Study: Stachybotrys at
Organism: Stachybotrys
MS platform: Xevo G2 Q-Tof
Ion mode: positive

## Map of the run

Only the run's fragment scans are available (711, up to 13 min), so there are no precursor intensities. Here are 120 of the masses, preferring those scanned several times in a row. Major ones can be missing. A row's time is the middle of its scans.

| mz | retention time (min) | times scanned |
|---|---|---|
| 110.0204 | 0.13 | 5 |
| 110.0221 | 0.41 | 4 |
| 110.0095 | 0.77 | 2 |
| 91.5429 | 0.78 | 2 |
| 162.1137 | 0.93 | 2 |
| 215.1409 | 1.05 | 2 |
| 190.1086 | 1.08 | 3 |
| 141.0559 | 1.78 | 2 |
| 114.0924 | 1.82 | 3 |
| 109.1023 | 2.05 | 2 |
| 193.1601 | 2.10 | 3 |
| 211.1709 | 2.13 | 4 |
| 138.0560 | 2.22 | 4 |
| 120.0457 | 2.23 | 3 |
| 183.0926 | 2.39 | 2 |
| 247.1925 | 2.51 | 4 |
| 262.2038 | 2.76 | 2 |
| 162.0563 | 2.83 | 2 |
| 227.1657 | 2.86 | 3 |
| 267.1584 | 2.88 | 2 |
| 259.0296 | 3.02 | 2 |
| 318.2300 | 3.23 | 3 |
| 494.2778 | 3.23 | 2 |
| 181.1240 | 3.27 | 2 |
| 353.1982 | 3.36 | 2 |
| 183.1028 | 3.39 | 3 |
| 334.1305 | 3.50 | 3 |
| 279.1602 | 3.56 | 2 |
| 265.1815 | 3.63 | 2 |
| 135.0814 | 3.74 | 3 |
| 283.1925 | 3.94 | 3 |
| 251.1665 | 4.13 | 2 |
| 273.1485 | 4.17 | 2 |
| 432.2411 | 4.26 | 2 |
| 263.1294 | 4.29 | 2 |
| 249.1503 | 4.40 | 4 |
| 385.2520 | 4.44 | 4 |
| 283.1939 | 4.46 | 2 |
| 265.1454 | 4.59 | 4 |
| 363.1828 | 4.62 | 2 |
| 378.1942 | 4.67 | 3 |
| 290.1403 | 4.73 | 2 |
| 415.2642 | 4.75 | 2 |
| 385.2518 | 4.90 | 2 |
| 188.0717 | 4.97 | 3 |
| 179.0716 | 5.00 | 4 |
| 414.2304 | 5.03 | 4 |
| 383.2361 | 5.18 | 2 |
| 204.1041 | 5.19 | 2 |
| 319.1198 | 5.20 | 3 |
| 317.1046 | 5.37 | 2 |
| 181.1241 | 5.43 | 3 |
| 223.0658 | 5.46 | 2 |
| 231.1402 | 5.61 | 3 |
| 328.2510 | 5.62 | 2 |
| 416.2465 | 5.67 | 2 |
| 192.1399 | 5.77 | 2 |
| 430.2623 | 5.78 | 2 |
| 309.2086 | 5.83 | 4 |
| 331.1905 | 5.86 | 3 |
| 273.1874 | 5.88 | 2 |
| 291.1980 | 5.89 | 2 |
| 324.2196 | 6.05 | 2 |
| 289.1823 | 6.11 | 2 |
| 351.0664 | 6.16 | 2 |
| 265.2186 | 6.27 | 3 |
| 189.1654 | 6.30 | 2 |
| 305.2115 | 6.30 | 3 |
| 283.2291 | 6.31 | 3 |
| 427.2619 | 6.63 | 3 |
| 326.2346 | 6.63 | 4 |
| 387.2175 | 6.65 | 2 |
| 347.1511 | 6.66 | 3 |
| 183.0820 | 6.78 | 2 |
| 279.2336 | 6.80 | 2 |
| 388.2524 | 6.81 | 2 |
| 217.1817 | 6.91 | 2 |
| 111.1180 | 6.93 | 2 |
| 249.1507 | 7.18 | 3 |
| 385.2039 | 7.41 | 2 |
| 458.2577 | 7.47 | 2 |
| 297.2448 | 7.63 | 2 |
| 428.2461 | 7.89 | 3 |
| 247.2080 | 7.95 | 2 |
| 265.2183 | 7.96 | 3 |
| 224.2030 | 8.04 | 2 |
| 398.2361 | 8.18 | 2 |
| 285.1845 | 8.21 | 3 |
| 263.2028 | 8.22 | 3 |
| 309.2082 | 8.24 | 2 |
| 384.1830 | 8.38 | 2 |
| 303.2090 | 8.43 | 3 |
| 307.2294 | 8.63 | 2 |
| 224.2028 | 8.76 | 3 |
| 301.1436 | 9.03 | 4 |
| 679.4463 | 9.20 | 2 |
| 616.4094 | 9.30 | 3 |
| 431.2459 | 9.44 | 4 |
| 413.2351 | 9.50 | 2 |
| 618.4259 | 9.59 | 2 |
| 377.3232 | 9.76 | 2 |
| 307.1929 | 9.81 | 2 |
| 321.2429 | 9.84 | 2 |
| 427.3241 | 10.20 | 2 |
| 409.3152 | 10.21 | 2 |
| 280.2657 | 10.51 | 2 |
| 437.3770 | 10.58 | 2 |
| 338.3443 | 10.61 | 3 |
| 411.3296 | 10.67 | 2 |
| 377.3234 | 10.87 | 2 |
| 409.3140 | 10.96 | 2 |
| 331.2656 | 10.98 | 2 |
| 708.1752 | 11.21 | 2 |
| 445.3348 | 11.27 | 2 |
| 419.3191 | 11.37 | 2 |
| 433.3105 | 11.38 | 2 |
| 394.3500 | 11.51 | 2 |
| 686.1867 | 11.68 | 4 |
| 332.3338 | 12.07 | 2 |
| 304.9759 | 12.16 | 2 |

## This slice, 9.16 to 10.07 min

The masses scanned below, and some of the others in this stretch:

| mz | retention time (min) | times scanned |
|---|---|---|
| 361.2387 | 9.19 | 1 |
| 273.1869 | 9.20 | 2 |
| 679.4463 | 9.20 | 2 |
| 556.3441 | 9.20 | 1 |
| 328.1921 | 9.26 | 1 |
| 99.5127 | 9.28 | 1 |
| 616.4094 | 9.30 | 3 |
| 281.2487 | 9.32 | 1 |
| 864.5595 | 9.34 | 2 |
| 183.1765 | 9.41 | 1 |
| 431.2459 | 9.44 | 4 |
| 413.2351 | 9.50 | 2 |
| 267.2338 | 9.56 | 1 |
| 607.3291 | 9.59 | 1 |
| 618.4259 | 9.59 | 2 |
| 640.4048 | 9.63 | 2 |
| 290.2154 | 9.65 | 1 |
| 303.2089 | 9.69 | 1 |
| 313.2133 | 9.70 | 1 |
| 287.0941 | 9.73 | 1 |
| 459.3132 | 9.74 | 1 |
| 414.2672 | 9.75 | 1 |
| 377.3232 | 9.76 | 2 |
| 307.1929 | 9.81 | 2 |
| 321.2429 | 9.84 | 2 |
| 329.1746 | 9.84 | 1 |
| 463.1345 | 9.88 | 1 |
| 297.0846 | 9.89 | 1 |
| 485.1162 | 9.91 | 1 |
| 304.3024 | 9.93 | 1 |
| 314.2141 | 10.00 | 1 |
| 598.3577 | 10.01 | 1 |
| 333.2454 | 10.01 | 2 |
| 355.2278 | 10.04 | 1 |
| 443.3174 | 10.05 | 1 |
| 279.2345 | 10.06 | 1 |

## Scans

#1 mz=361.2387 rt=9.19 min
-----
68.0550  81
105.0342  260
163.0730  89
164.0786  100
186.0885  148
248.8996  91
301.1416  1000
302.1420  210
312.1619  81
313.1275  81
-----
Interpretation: No confident match or formula.

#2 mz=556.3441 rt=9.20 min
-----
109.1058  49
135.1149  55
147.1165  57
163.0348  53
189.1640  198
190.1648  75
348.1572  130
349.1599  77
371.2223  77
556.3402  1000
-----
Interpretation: By mass alone: 147.1165 C11H15+.

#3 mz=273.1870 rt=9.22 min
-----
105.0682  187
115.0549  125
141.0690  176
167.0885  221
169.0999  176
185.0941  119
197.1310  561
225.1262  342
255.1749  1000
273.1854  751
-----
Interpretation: [M+H]+ of C18H24O2; best candidate, uncertain: Galaxolidone, CC1COC(=O)c2cc3c(cc21)C(C)(C)C(C)C3(C)C. (p = 0.50).
Peak assignments:
  m/z 115.0549 C9H7+
  m/z 141.0690 C11H9+
  m/z 169.0999 C13H13+
  m/z 197.1310 C15H17+ (loss of C3H8O2)
  m/z 225.1262 C16H17O+
  m/z 255.1749 C18H23O+ (loss of H2O)
  m/z 273.1854 C18H25O2+ precursor
Possible structures for C18H24O2 [M+H]+ (probability):
  Galaxolidone, CC1COC(=O)c2cc3c(cc21)C(C)(C)C(C)C3(C)C 50%
  CC(=O)c1cc2c(cc1C(C)=O)C(C)(C)CCC2(C)C 4%
  something else 46%

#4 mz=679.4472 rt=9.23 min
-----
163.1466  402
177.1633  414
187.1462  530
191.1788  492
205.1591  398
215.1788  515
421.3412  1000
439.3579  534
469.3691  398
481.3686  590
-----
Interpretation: Best ion formula, uncertain: C38H63O10+. (p = 0.87).
Peak assignments:
  m/z 177.1633 C13H21+
  m/z 191.1788 C14H23+
  m/z 205.1591 C14H21O+
  m/z 215.1788 C16H23+
  m/z 439.3579 C30H47O2+
  m/z 469.3691 C31H49O3+
  m/z 481.3686 C32H49O3+

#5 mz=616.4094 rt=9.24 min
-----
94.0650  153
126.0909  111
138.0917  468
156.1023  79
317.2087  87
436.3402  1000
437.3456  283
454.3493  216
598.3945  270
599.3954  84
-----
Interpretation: Likely formula C32H57NO10 ([M+H]+, ion C32H58NO10+). (p = 0.84).
Peak assignments:
  m/z 94.0650 C6H8N+
  m/z 126.0909 C7H12NO+
  m/z 138.0917 C8H12NO+
  m/z 156.1023 C8H14NO2+
  m/z 317.2087 C20H29O3+
  m/z 436.3402 C26H46NO4+
  m/z 454.3493 C26H48NO5+
  m/z 598.3945 C32H56NO9+ (loss of H2O)

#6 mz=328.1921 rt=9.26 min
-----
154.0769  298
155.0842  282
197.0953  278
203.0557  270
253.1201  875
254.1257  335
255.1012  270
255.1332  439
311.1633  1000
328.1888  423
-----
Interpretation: Neutral losses: NH3 to 311.1633.

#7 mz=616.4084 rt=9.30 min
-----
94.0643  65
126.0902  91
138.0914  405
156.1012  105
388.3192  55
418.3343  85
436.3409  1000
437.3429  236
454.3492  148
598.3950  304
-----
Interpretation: Likely formula C32H57NO10 ([M+H]+, ion C32H58NO10+). (p = 0.86).
Peak assignments:
  m/z 94.0643 C6H8N+
  m/z 126.0902 C7H12NO+
  m/z 138.0914 C8H12NO+
  m/z 156.1012 C8H14NO2+
  m/z 388.3192 C25H42NO2+
  m/z 436.3409 C26H46NO4+
  m/z 454.3492 C26H48NO5+
  m/z 598.3950 C32H56NO9+ (loss of H2O)

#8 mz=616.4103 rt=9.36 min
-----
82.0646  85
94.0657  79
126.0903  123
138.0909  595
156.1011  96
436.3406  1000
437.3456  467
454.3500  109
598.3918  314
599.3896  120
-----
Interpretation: Likely formula C32H57NO10 ([M+H]+, ion C32H58NO10+). (p = 0.84).
Peak assignments:
  m/z 82.0646 C5H8N+
  m/z 94.0657 C6H8N+
  m/z 126.0903 C7H12NO+
  m/z 138.0909 C8H12NO+
  m/z 156.1011 C8H14NO2+
  m/z 436.3406 C26H46NO4+
  m/z 454.3500 C26H48NO5+
  m/z 598.3918 C32H56NO9+ (loss of H2O)

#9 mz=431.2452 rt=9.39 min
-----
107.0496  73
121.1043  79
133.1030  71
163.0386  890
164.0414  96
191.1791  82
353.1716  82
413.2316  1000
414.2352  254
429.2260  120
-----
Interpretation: [M+H]+ of C25H34O6; probably Stachybotrysin B, CC(=O)OC1CCC2(C)C(CCC(C)C23Cc2c(O)cc(CO)c(C=O)c2O3)C1(C)C or a near isomer. (p = 0.71).
Peak assignments:
  m/z 107.0496 C7H7O+
  m/z 163.0386 C9H7O3+
  m/z 191.1791 C14H23+
  m/z 353.1716 C22H25O4+
  m/z 413.2316 C25H33O5+ (loss of H2O)
Possible structures for C25H34O6 [M+H]+ (probability):
  Stachybotrysin B, CC(=O)OC1CCC2(C)C(CCC(C)C23Cc2c(O)cc(CO)c(C=O)c2O3)C1(C)C 24%
  Myrothecisin C, CC(=O)OC1CC=C2C(CCC(C)C2(C)Cc2c(O)cc(CO)c(C=O)c2O)C1(C)C 6%
  Hongoquercin B, CC(=O)OC1CCC2(C)C3Cc4c(cc(C)c(C(=O)O)c4O)OC3(C)CCC2C1(C)C 4%
  CC(=O)OC1CCC2(C)C(CCC(C)C23Cc2c(cc(CO)c(C=O)c2O)O3)C1(C)C (in silico) 3%
  something else 63%

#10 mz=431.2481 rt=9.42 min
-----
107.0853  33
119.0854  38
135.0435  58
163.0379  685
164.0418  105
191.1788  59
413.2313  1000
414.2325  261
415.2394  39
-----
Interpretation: [M+H]+ of C25H34O6; probably Stachybotrysin B, CC(=O)OC1CCC2(C)C(CCC(C)C23Cc2c(O)cc(CO)c(C=O)c2O3)C1(C)C or a near isomer. (p = 0.74).
Peak assignments:
  m/z 135.0435 C8H7O2+
  m/z 163.0379 C9H7O3+
  m/z 191.1788 C14H23+
  m/z 413.2313 C25H33O5+ (loss of H2O)
Possible structures for C25H34O6 [M+H]+ (probability):
  Stachybotrysin B, CC(=O)OC1CCC2(C)C(CCC(C)C23Cc2c(O)cc(CO)c(C=O)c2O3)C1(C)C 25%
  Myrothecisin C, CC(=O)OC1CC=C2C(CCC(C)C2(C)Cc2c(O)cc(CO)c(C=O)c2O)C1(C)C 6%
  Hongoquercin B, CC(=O)OC1CCC2(C)C3Cc4c(cc(C)c(C(=O)O)c4O)OC3(C)CCC2C1(C)C 4%
  CC(=O)OC1CCC2(C)C(CCC(C)C23Cc2c(cc(CO)c(C=O)c2O)O3)C1(C)C (in silico) 3%
  something else 62%

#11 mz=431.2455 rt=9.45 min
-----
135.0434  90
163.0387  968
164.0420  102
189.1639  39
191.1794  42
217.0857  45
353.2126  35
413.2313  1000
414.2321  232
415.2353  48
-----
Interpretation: [M+H]+ of C25H34O6; probably Stachybotrysin B, CC(=O)OC1CCC2(C)C(CCC(C)C23Cc2c(O)cc(CO)c(C=O)c2O3)C1(C)C or a near isomer. (p = 0.74).
Peak assignments:
  m/z 135.0434 C8H7O2+
  m/z 163.0387 C9H7O3+
  m/z 191.1794 C14H23+
  m/z 217.0857 C13H13O3+
  m/z 413.2313 C25H33O5+ (loss of H2O)
Possible structures for C25H34O6 [M+H]+ (probability):
  Stachybotrysin B, CC(=O)OC1CCC2(C)C(CCC(C)C23Cc2c(O)cc(CO)c(C=O)c2O3)C1(C)C 25%
  Myrothecisin C, CC(=O)OC1CC=C2C(CCC(C)C2(C)Cc2c(O)cc(CO)c(C=O)c2O)C1(C)C 6%
  Hongoquercin B, CC(=O)OC1CCC2(C)C3Cc4c(cc(C)c(C(=O)O)c4O)OC3(C)CCC2C1(C)C 4%
  CC(=O)OC1CCC2(C)C(CCC(C)C23Cc2c(cc(CO)c(C=O)c2O)O3)C1(C)C (in silico) 3%
  something else 62%

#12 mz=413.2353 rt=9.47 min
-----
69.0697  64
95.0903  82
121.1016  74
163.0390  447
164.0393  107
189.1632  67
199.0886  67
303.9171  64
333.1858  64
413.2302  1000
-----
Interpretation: Appears at about the same time as scan 9, and together they fit one molecule, C25H34O6, as [M+H]+ there and [M+H-H2O]+ here. The ion is then C25H33O5+.

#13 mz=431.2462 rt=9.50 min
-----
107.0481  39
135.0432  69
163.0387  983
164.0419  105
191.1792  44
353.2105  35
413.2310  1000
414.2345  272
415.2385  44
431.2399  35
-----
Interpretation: [M+H]+ of C25H34O6; probably Stachybotrysin B, CC(=O)OC1CCC2(C)C(CCC(C)C23Cc2c(O)cc(CO)c(C=O)c2O3)C1(C)C or a near isomer. (p = 0.74).
Peak assignments:
  m/z 135.0432 C8H7O2+
  m/z 163.0387 C9H7O3+
  m/z 191.1792 C14H23+
  m/z 413.2310 C25H33O5+ (loss of H2O)
  m/z 431.2399 C25H35O6+ precursor
Possible structures for C25H34O6 [M+H]+ (probability):
  Stachybotrysin B, CC(=O)OC1CCC2(C)C(CCC(C)C23Cc2c(O)cc(CO)c(C=O)c2O3)C1(C)C 25%
  Myrothecisin C, CC(=O)OC1CC=C2C(CCC(C)C2(C)Cc2c(O)cc(CO)c(C=O)c2O)C1(C)C 6%
  Hongoquercin B, CC(=O)OC1CCC2(C)C3Cc4c(cc(C)c(C(=O)O)c4O)OC3(C)CCC2C1(C)C 4%
  CC(=O)OC1CCC2(C)C(CCC(C)C23Cc2c(cc(CO)c(C=O)c2O)O3)C1(C)C (in silico) 3%
  something else 62%

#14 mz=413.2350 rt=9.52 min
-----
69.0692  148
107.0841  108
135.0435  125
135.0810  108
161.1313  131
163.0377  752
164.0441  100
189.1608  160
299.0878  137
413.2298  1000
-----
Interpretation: Elutes with scan 9, and together they fit one molecule, C25H34O6, as [M+H]+ there and [M+H-H2O]+ here. The ion is then C25H33O5+.
Peak assignments:
  m/z 69.0692 C5H9+
  m/z 135.0435 C8H7O2+
  m/z 135.0810 C9H11O+
  m/z 161.1313 C12H17+
  m/z 163.0377 C9H7O3+
  m/z 413.2298 C25H33O5+ precursor

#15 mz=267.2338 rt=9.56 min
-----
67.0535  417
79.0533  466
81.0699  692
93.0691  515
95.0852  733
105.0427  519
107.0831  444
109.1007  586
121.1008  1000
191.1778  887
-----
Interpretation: Composition C17H31O2+; not identified further.

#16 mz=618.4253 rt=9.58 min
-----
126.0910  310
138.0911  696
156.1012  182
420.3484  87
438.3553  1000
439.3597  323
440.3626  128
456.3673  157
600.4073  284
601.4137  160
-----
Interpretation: Probably HexCer 26:2;O4, C32H59NO10, as [M+H]+. (p = 0.78).
Peak assignments:
  m/z 126.0910 C7H12NO+
  m/z 138.0911 C8H12NO+
  m/z 156.1012 C8H14NO2+
  m/z 420.3484 C26H46NO3+
  m/z 438.3553 C26H48NO4+
  m/z 456.3673 C26H50NO5+
  m/z 600.4073 C32H58NO9+ (loss of H2O)
  m/z 601.4137 C32H59NO9+•

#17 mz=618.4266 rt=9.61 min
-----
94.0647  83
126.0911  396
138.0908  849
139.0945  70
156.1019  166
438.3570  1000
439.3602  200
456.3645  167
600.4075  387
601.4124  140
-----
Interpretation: Probably HexCer 26:2;O4, C32H59NO10, as [M+H]+. (p = 0.80).
Peak assignments:
  m/z 94.0647 C6H8N+
  m/z 126.0911 C7H12NO+
  m/z 138.0908 C8H12NO+
  m/z 156.1019 C8H14NO2+
  m/z 438.3570 C26H48NO4+
  m/z 456.3645 C26H50NO5+
  m/z 600.4075 C32H58NO9+ (loss of H2O)

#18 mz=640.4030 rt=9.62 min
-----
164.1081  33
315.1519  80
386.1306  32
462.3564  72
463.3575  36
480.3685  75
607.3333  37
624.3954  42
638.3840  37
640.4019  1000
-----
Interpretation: Elutes with scan 16, and together they fit one molecule, C32H59NO10, as [M+H]+ there and [M+Na]+ here. Without that clue: Unknown.

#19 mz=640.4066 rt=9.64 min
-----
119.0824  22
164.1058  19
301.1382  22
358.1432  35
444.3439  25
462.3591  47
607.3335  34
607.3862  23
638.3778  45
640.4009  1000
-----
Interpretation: Appears at about the same time as scan 16, and the two masses fit one molecule, C32H59NO10, as [M+H]+ there and [M+Na]+ here. Probably HexCer 26:2;O4, C32H59NO10, as [M+Na]+. Another ion of the same compound would help confirm this. (p = 0.71).
Peak assignments:
  m/z 164.1058 C10H14NO+
  m/z 444.3439 C26H47NNaO3+
  m/z 462.3591 C28H48NO4+
  m/z 640.4009 C32H59NNaO10+ precursor

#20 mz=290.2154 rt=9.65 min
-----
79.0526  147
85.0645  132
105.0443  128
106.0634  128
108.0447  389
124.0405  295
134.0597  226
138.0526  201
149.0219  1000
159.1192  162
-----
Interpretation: Best ion formula, uncertain: C18H28NO2+. Some main peaks are unassigned, so the spectrum may be mixed.

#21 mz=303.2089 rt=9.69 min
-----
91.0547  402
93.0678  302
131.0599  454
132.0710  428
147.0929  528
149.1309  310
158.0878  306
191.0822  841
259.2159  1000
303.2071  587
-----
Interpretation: Composition C18H27N2O2+; not identified further. This scan alone may not settle the call.

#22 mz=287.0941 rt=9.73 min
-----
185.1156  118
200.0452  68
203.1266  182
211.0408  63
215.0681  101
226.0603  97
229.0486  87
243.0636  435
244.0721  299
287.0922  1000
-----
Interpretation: Tentatively Lichexanthone, COc1cc(C)c2c(=O)c3c(O)cc(OC)cc3oc2c1 or a related isomer (C16H14O5, [M+H]+). (p = 0.69). Class: Benzopyrans.
Peak assignments:
  m/z 200.0452 C12H8O3+•
  m/z 229.0486 C13H9O4+ (loss of C3H6O)
  m/z 243.0636 C14H11O4+ (loss of C2H4O)
  m/z 244.0721 C14H12O4+•
  m/z 287.0922 C16H15O5+ precursor
Possible structures for C16H14O5 [M+H]+ (probability):
  Lichexanthone, COc1cc(C)c2c(=O)c3c(O)cc(OC)cc3oc2c1 25%
  1,6-dihydroxy-3-methoxy-4,8-dimethylxanthen-9-one, COc1cc(O)c2c(=O)c3c(C)cc(O)cc3oc2c1C 13%
  COc1cc(C)c2c(=O)c3c(OC)cc(O)cc3oc2c1 4%
  something else 58%

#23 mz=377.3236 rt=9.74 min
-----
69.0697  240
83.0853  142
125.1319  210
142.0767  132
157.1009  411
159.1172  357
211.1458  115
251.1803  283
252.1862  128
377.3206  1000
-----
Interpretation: Best ion formula, uncertain: C28H41+. (p = 0.82).
Peak assignments:
  m/z 69.0697 C5H9+
  m/z 83.0853 C6H11+
  m/z 125.1319 C9H17+
  m/z 142.0767 C11H10+•
  m/z 157.1009 C12H13+
  m/z 159.1172 C12H15+
  m/z 251.1803 C19H23+
  m/z 377.3206 C28H41+ precursor
Possible structures (probability):
  5,6-Epoxyergosterol, CC(C)C(C)C=CC(C)C1CCC2C3=CC4OC45CC(O)CCC5(C)C3CCC21C as [M+H-2H2O]+ 20%
  1alpha-hydroxyvitamin D2, C=C1C(=CC=C2CCCC3(C)C2CCC3C(C)C=CC(C)C(C)C)CC(O)CC1O as [M+H-2H2O]+ 10%
  CC(C)C(C)C=CC(C)C1CCC2C3=C=C=C4C=CCCC4(C)C3CCC21C as [M+H]+ 4%
  something else 66%

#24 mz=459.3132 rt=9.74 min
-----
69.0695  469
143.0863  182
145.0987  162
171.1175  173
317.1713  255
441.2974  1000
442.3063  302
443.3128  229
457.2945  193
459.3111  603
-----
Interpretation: Best ion formula, uncertain: C28H43O5+. (p = 0.74).
Peak assignments:
  m/z 69.0695 C5H9+
  m/z 143.0863 C11H11+
  m/z 171.1175 C13H15+
  m/z 441.2974 C28H41O4+ (loss of H2O)
  m/z 442.3063 C28H42O4+•
  m/z 459.3111 C28H43O5+ precursor

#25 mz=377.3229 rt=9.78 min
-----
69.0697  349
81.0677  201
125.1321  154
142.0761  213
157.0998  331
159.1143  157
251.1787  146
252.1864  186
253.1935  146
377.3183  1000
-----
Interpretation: Composition C28H41+; not identified further. (p = 0.92). Class: Steroids and steroid derivatives.
Peak assignments:
  m/z 69.0697 C5H9+
  m/z 125.1321 C9H17+
  m/z 157.0998 C12H13+
  m/z 251.1787 C19H23+
  m/z 252.1864 C19H24+•
  m/z 253.1935 C19H25+
  m/z 377.3183 C28H41+ precursor
Possible structures for C28H44O2 [M+H-2H2O]+ (probability):
  CC1=C(C=CC2=CCCC3(C)C2CCC3C(C)C=CC(C)C(C)C)CC(O)CC1O 6%
  5,6-Epoxyergosterol, CC(C)C(C)C=CC(C)C1CCC2C3=CC4OC45CC(O)CCC5(C)C3CCC21C 5%
  something else 89%

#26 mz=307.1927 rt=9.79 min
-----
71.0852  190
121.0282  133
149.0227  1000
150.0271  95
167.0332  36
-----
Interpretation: Likely formula C18H26O4 ([M+H]+, ion C18H27O4+). (p = 1.00). Class: Benzene and substituted derivatives.
Peak assignments:
  m/z 71.0852 C5H11+
  m/z 121.0282 C7H5O2+
  m/z 149.0227 C8H5O3+
Possible structures for C18H26O4 [M+H]+ (probability):
  Dipentyl phthalate, CCCCCOC(=O)c1ccccc1C(=O)OCCCCC 29%
  something else 71%

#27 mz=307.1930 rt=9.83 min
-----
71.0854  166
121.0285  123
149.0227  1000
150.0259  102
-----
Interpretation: Likely formula C18H26O4 ([M+H]+, ion C18H27O4+). (p = 1.00). Class: Benzene and substituted derivatives.
Peak assignments:
  m/z 71.0854 C5H11+
  m/z 121.0285 C7H5O2+
  m/z 149.0227 C8H5O3+
Possible structures for C18H26O4 [M+H]+ (probability):
  Dipentyl phthalate, CCCCCOC(=O)c1ccccc1C(=O)OCCCCC 29%
  something else 71%

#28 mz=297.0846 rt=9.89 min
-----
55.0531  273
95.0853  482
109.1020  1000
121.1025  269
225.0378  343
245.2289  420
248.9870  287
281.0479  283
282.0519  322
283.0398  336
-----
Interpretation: By mass alone: 95.0853 C7H11+, 55.0531 C4H7+.

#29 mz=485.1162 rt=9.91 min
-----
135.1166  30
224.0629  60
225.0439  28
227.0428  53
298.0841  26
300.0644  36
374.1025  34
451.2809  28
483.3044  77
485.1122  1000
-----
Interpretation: Reads as siloxane background ion. (p = 0.88)

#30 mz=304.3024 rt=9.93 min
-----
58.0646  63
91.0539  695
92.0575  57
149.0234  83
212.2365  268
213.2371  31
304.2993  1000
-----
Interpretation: Benzododecinium, CCCCCCCCCCCC[N+](C)(C)Cc1ccccc1 or a close isomer (C21H38N, [M]+). (p = 0.92). Class: Benzene and substituted derivatives.
Peak assignments:
  m/z 58.0646 C3H8N+
  m/z 91.0539 C7H7+
  m/z 212.2365 C14H30N+ (loss of C7H8)
  m/z 304.2993 C21H38N+ precursor

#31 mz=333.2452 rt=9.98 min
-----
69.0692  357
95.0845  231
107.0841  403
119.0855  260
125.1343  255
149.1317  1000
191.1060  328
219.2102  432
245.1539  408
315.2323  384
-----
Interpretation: Composition C21H33O3+; not identified further. (p = 1.00).
Peak assignments:
  m/z 69.0692 C5H9+
  m/z 95.0845 C7H11+
  m/z 119.0855 C9H11+
  m/z 149.1317 C11H17+
  m/z 191.1060 C12H15O2+
  m/z 219.2102 C16H27+
  m/z 245.1539 C16H21O2+ (loss of C5H12O)
  m/z 315.2323 C21H31O2+ (loss of H2O)

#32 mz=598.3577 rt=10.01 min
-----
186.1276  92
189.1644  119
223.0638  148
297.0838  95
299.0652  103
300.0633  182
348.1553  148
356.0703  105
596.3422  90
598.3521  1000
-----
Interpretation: Not annotated.

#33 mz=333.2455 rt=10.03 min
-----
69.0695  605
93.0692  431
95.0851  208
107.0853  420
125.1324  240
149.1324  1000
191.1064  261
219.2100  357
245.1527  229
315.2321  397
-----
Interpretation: Composition C21H33O3+; not identified further. (p = 1.00).
Peak assignments:
  m/z 69.0695 C5H9+
  m/z 93.0692 C7H9+
  m/z 95.0851 C7H11+
  m/z 107.0853 C8H11+
  m/z 125.1324 C9H17+
  m/z 149.1324 C11H17+
  m/z 191.1064 C12H15O2+
  m/z 219.2100 C16H27+
  m/z 245.1527 C16H21O2+ (loss of C5H12O)
  m/z 315.2321 C21H31O2+ (loss of H2O)
Possible structures for C21H32O3 [M+H]+ (probability):
  Demethylincisterol A3, CC(C)C(C)C=CC(C)C1CCC2C3=CC(=O)OC3(O)CCC21C 38%
  Fusariumin C, CCC(C)C(C)C=CC(C)C1CCC2=C(C(=O)O)C(=O)CCC21C 6%
  something else 56%

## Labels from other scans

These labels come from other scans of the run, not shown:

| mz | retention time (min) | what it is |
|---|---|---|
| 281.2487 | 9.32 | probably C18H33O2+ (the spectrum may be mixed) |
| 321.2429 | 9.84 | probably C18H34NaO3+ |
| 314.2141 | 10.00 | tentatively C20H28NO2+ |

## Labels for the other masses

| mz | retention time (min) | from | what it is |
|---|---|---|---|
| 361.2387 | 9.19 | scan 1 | unknown |
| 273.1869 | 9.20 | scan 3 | tentatively Galaxolidone, C18H24O2 [M+H]+, usually a lab contaminant |
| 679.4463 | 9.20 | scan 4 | tentatively C38H63O10+ |
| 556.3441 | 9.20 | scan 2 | unknown |
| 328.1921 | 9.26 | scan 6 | unknown |
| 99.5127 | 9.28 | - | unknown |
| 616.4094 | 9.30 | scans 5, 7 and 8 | probably C32H57NO10 [M+H]+ |
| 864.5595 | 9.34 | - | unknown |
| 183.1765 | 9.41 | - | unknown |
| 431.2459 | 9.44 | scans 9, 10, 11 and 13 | likely Stachybotrysin B or an isomer, C25H34O6 [M+H]+ |
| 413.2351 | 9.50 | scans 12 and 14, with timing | probably [M+H-H2O]+ of the molecule that gives 431.2459 (likely Stachybotrysin B or an isomer) |
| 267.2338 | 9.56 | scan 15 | probably C17H31O2+ |
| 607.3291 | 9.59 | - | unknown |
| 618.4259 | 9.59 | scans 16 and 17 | likely HexCer 26:2;O4, C32H59NO10 [M+H]+ |
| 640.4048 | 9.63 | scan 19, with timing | probably [M+Na]+ of the molecule that gives 618.4259 (likely HexCer 26:2;O4) |
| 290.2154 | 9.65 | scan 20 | tentatively C18H28NO2+ (the spectrum may be mixed) |
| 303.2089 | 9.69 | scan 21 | probably C18H27N2O2+ |
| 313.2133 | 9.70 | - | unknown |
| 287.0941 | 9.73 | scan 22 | tentatively Lichexanthone or an isomer, C16H14O5 [M+H]+ |
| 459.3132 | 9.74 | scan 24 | tentatively C28H43O5+ |
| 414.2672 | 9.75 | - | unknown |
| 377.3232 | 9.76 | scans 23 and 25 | tentatively C28H41+ |
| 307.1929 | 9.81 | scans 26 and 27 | probably C18H26O4 [M+H]+ |
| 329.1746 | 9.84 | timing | probably [M+Na]+ of the molecule that gives 307.1929 (C18H26O4) |
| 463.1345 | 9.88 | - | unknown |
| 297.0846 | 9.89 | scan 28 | unknown |
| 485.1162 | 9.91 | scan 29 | probably a siloxane background ion |
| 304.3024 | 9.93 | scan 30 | Benzododecinium or an isomer, C21H38N [M]+, usually a lab contaminant |
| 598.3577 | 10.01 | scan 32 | unknown |
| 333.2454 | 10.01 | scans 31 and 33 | C21H33O3+ |
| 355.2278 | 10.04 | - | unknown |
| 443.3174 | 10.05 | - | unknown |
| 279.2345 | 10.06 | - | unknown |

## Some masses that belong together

- At 9.44 min, 2 masses probably come from one molecule, likely Stachybotrysin B or an isomer (C25H34O6): 431.2459 [M+H]+ and 413.2351 [M+H-H2O]+.
- At 9.59 min, 2 masses probably come from one molecule, likely HexCer 26:2;O4 (C32H59NO10): 618.4259 [M+H]+ and 640.4048 [M+Na]+.
- At 9.81 min, 2 masses probably come from one molecule, C18H26O4: 307.1929 [M+H]+ and 329.1746 [M+Na]+.